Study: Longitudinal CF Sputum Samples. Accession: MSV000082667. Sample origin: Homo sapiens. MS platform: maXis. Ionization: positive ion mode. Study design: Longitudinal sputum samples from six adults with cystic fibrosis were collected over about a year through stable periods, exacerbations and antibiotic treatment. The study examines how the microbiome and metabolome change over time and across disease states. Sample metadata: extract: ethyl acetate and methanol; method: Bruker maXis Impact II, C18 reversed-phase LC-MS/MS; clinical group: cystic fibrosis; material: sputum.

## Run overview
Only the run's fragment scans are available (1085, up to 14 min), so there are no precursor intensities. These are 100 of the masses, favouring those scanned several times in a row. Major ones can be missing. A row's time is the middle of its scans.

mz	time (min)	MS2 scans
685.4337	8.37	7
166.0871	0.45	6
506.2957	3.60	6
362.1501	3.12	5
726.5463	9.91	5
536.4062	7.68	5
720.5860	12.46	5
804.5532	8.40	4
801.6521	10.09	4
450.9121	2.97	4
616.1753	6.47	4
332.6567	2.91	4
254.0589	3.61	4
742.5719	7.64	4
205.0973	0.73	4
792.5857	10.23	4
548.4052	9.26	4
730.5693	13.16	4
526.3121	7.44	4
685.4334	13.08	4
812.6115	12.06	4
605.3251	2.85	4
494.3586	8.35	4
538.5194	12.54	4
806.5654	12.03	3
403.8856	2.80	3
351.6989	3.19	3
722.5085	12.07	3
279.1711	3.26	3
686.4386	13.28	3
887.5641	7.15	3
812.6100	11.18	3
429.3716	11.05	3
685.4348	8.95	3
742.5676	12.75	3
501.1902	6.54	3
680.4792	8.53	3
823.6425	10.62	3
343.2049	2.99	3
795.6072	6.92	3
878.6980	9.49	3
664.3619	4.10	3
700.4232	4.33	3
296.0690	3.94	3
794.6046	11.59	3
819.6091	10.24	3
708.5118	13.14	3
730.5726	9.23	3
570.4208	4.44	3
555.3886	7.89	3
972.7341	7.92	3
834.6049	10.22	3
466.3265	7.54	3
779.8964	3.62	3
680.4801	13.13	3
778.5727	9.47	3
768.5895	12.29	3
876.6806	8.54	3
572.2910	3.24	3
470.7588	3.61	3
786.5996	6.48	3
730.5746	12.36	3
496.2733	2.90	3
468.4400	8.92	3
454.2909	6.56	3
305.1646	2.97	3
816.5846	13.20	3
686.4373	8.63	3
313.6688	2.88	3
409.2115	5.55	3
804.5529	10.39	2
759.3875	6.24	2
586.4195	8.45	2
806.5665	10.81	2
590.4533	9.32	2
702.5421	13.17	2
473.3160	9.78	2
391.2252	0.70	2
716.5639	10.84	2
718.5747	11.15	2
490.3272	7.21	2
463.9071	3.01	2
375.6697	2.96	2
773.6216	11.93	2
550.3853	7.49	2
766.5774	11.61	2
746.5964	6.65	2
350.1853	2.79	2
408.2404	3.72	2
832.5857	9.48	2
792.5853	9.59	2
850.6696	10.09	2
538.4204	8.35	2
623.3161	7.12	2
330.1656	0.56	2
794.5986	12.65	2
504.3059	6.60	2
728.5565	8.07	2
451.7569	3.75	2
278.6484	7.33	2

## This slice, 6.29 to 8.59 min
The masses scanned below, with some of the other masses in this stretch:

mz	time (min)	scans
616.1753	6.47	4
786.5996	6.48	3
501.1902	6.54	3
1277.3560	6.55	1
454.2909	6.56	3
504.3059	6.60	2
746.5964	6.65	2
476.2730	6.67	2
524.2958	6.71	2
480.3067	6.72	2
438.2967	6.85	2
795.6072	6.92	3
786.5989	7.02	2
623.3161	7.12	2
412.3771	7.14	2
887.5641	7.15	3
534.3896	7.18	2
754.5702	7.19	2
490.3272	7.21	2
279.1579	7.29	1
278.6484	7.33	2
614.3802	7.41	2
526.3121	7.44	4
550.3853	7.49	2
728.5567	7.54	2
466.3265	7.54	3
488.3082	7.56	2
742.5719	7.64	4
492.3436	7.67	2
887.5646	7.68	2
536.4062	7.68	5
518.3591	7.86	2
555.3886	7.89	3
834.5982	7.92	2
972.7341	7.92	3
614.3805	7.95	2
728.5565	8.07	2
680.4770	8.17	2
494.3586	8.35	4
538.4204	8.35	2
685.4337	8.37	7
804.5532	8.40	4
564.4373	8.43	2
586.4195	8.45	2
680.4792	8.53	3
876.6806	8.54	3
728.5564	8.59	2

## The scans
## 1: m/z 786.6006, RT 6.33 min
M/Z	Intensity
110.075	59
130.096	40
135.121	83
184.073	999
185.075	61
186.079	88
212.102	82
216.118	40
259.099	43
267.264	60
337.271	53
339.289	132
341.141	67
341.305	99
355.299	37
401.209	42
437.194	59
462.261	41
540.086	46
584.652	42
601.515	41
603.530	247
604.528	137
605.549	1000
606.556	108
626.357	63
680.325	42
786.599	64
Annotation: PC 36:2, C44H84NO8P, [M+H]+; phosphatidylcholine by its class-specific fragments. Only the total of carbons and double bonds is known.

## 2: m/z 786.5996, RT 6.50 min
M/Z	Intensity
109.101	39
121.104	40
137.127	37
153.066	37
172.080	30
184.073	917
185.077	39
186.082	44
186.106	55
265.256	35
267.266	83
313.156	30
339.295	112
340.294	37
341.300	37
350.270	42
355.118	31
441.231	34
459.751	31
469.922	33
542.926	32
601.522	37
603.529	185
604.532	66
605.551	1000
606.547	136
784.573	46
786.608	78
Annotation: Assigned ions: 605.551 C39H73O4+, 184.073 C5H15NO4P+. PC 36:2, C44H84NO8P, [M+H]+; phosphatidylcholine by its class-specific fragments. Only the total of carbons and double bonds is known.

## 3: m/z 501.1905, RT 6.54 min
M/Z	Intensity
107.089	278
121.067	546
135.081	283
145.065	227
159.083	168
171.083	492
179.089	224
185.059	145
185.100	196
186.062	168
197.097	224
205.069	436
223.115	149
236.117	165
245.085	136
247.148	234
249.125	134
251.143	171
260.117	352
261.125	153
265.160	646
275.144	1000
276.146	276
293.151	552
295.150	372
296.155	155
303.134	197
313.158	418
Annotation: Fragment formulas: 313.158 C23H21O+, 293.151 C18H20F3+, 247.148 C19H19+, 135.081 C9H11O+. Tentative: Fluticasone propionate (C25H31F3O5S, [M+H]+), CCC(=O)OC1(C(=O)SCF)C(C)CC2C3CC(F)C4=CC(=O)C=CC4(C)C3(F)C(O)CC21C, or a close isomer. Class: Lipids and lipid-like molecules / Steroids and steroid derivatives.

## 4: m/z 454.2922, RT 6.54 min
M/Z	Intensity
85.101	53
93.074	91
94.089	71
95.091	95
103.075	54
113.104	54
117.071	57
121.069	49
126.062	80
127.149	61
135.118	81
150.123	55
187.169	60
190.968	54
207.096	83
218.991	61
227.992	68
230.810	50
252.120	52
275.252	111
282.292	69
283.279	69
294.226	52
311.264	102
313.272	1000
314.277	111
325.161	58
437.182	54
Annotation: Fragments: 187.169 C11H23O2+, 135.118 C10H15+, 127.149 C9H19+, 117.071 C9H9+. LPE 16:0, C21H44NO7P, [M+H]+; lysophosphatidylethanolamine by its class-specific fragments.

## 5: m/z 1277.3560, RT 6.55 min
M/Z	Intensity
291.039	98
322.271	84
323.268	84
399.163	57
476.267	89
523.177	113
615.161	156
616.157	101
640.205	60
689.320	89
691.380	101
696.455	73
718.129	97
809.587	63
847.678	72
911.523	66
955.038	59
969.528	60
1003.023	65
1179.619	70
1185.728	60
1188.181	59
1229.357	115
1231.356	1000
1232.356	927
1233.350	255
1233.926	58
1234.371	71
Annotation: Neutral losses: CH2O2 to 1231.356, CH4S to 1229.357. No confident formula. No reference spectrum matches.

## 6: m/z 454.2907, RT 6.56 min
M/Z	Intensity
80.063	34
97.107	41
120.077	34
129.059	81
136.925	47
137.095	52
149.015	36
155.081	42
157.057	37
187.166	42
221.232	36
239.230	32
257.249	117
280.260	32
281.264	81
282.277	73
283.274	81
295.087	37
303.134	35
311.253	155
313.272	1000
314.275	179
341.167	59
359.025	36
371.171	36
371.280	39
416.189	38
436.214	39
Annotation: lysophosphatidylethanolamine; LPE 16:0; C21H44NO7P; [M+H]+.

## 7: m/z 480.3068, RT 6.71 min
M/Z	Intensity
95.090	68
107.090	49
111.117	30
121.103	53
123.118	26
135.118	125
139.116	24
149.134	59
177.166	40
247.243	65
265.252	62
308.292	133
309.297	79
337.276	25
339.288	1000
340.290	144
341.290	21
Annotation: [M+H]+ of LPE 18:1, C23H46NO7P (rule-based lipid annotation).

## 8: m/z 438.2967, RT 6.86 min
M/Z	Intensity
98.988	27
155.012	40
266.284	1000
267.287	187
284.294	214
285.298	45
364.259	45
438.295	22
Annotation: Composition C21H45NO6P+; not identified further. This ion alone may not settle the call. Confidence 0.91.

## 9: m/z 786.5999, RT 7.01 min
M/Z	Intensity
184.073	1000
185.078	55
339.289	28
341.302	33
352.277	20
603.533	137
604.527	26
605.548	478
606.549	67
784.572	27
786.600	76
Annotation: Assigned ions: 605.548 C39H73O4+, 603.533 C39H71O4+, 184.073 C5H15NO4P+. phosphatidylcholine; PC 36:2; C44H84NO8P; [M+H]+. Sum composition; the individual chains are not resolved.

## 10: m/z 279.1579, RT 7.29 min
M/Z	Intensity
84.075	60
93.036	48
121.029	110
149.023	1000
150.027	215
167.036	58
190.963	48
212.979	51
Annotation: Peaks explained: 149.023 C8H5O3+, 121.029 C7H5O2+. C16H23O4+; most likely C16H22O4 as [M+H]+. No structure assigned. Confidence 0.95.
Structure candidates for C16H22O4 [M+H]+, most likely first:
  Octyl hydrogen phthalate, CCCCCCCCOC(=O)c1ccccc1C(=O)O, p=0.28
  Diisobutyl phthalate, CC(C)COC(=O)c1ccccc1C(=O)OCC(C)C, p=0.10
  Dibutyl phthalate, CCCCOC(=O)c1ccccc1C(=O)OCCCC, p=0.09
  not listed, p=0.53

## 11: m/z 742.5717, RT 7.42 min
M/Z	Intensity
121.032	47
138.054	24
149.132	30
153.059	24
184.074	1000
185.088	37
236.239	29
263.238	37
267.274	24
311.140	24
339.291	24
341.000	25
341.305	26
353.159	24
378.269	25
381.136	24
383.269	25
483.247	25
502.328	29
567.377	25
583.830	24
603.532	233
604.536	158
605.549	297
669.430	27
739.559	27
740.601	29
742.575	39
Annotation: Peaks explained: 605.549 C39H73O4+, 184.074 C5H15NO4P+. ether phosphatidylcholine; PC O-34:3; C42H80NO7P; [M+H]+.

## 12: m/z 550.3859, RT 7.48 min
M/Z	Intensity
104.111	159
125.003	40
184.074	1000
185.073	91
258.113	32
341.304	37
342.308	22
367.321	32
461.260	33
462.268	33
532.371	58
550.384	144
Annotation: Lipid LPC 20:1 (C28H56NO7P, [M+H]+); chains and positions are not fixed. Confidence 0.97.

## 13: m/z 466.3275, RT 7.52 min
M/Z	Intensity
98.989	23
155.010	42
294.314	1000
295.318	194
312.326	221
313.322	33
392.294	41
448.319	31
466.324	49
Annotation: Lipid LPE O-18:1 (C23H48NO6P, [M+H]+), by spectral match. Double-bond position and branching are not determined. Belongs to ether lysophosphatidylethanolamine.

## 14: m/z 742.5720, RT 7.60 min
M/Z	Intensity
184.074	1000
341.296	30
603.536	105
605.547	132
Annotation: [M+H]+ of PC O-34:3, C42H80NO7P (rule-based lipid annotation).

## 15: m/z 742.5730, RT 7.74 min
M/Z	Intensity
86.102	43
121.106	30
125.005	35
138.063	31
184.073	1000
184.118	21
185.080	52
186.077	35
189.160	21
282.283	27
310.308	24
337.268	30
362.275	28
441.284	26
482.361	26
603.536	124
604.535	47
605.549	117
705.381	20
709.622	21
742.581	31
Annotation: Peaks explained: 603.536 C39H71O4+, 184.073 C5H15NO4P+. [M+H]+ of PC O-34:3, C42H80NO7P (rule-based lipid annotation).

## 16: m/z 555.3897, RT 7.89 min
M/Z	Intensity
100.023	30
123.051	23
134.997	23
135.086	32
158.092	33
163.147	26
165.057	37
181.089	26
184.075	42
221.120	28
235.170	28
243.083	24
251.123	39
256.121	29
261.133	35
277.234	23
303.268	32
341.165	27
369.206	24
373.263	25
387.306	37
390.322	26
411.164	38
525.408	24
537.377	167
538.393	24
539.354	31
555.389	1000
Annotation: By mass alone: 158.092 C6H12N3O2+. No confident formula. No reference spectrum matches.

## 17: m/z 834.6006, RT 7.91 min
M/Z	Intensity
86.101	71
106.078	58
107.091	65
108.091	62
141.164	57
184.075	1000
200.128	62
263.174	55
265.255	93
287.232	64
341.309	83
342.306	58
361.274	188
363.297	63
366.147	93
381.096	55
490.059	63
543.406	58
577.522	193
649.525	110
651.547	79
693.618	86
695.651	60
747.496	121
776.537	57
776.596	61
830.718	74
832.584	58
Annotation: PC 40:6, C48H84NO8P, [M+H]+; phosphatidylcholine by its class-specific fragments. Sum composition; the individual chains are not resolved.

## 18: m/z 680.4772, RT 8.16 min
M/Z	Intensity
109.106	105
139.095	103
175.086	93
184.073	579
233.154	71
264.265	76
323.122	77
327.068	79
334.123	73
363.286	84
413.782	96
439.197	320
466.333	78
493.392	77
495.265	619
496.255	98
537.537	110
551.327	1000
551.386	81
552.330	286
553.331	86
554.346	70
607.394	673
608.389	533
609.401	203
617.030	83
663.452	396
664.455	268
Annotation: Composition C42H67NO4P+; not identified further. Confidence 0.91.

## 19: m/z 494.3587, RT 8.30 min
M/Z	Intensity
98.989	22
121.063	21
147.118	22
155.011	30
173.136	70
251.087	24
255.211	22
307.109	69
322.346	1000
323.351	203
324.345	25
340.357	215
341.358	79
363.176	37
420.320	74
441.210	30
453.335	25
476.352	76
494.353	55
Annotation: Lipid LPE O-20:1 (C25H52NO6P, [M+H]+); chains and positions are not fixed. Confidence 0.94.

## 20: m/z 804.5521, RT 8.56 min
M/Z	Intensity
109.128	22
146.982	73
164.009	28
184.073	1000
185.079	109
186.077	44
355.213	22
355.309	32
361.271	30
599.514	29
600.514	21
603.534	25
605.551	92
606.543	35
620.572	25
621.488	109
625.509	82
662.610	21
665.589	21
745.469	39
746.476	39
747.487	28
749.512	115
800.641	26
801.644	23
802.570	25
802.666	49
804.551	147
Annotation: C46H79NO8P+; most likely C46H78NO8P as [M+H]+. No structure assigned. Confidence 0.98. Class: Glycerophospholipids.

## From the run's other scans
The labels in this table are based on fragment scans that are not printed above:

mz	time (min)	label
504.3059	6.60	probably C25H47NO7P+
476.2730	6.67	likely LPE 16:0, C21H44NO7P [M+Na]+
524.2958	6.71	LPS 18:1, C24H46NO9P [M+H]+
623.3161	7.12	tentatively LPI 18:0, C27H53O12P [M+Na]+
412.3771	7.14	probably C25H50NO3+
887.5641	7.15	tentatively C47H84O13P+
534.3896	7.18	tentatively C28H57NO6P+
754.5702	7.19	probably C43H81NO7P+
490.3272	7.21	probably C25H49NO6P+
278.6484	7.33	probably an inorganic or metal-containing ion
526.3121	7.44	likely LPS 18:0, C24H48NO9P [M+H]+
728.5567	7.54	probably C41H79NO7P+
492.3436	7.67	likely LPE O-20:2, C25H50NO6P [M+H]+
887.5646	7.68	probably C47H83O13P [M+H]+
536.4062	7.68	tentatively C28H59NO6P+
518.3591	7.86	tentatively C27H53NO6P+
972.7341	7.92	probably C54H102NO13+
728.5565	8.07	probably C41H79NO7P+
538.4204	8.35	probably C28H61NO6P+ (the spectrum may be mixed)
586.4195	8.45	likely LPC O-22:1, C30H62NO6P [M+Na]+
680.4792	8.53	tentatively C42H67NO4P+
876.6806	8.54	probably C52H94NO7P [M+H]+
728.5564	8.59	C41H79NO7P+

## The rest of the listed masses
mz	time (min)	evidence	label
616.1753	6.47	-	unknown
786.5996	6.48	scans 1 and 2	PC 36:2, C44H84NO8P [M+H]+
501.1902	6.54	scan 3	tentatively Fluticasone propionate or an isomer, C25H31F3O5S [M+H]+
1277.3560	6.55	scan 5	unknown
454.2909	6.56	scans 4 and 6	LPE 16:0, C21H44NO7P [M+H]+
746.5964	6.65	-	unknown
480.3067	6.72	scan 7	LPE 18:1, C23H46NO7P [M+H]+
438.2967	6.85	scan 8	probably C21H45NO6P+
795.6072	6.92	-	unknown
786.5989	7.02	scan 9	PC 36:2, C44H84NO8P [M+H]+
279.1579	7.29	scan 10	probably C16H22O4 [M+H]+
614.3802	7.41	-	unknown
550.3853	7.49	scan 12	LPC 20:1, C28H56NO7P [M+H]+
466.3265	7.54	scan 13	putatively LPE O-18:1, C23H48NO6P [M+H]+
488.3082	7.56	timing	probably [M+Na]+ of the molecule that gives 466.3265 (putatively LPE O-18:1)
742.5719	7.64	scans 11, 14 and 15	PC O-34:3, C42H80NO7P [M+H]+
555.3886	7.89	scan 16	unknown
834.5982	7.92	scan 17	PC 40:6, C48H84NO8P [M+H]+
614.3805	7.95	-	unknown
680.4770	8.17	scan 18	C42H67NO4P+
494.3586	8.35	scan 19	LPE O-20:1, C25H52NO6P [M+H]+
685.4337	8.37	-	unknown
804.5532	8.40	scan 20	probably C46H78NO8P [M+H]+
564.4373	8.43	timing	probably [M+H]+ of the molecule that gives 586.4195 (likely LPC O-22:1)

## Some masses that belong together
- At 7.54 min, 2 masses probably come from one molecule, putatively LPE O-18:1 (C23H48NO6P): 466.3265 [M+H]+ and 488.3082 [M+Na]+.
- At 8.45 min, 2 masses probably come from one molecule, likely LPC O-22:1 (C30H62NO6P): 586.4195 [M+Na]+ and 564.4373 [M+H]+.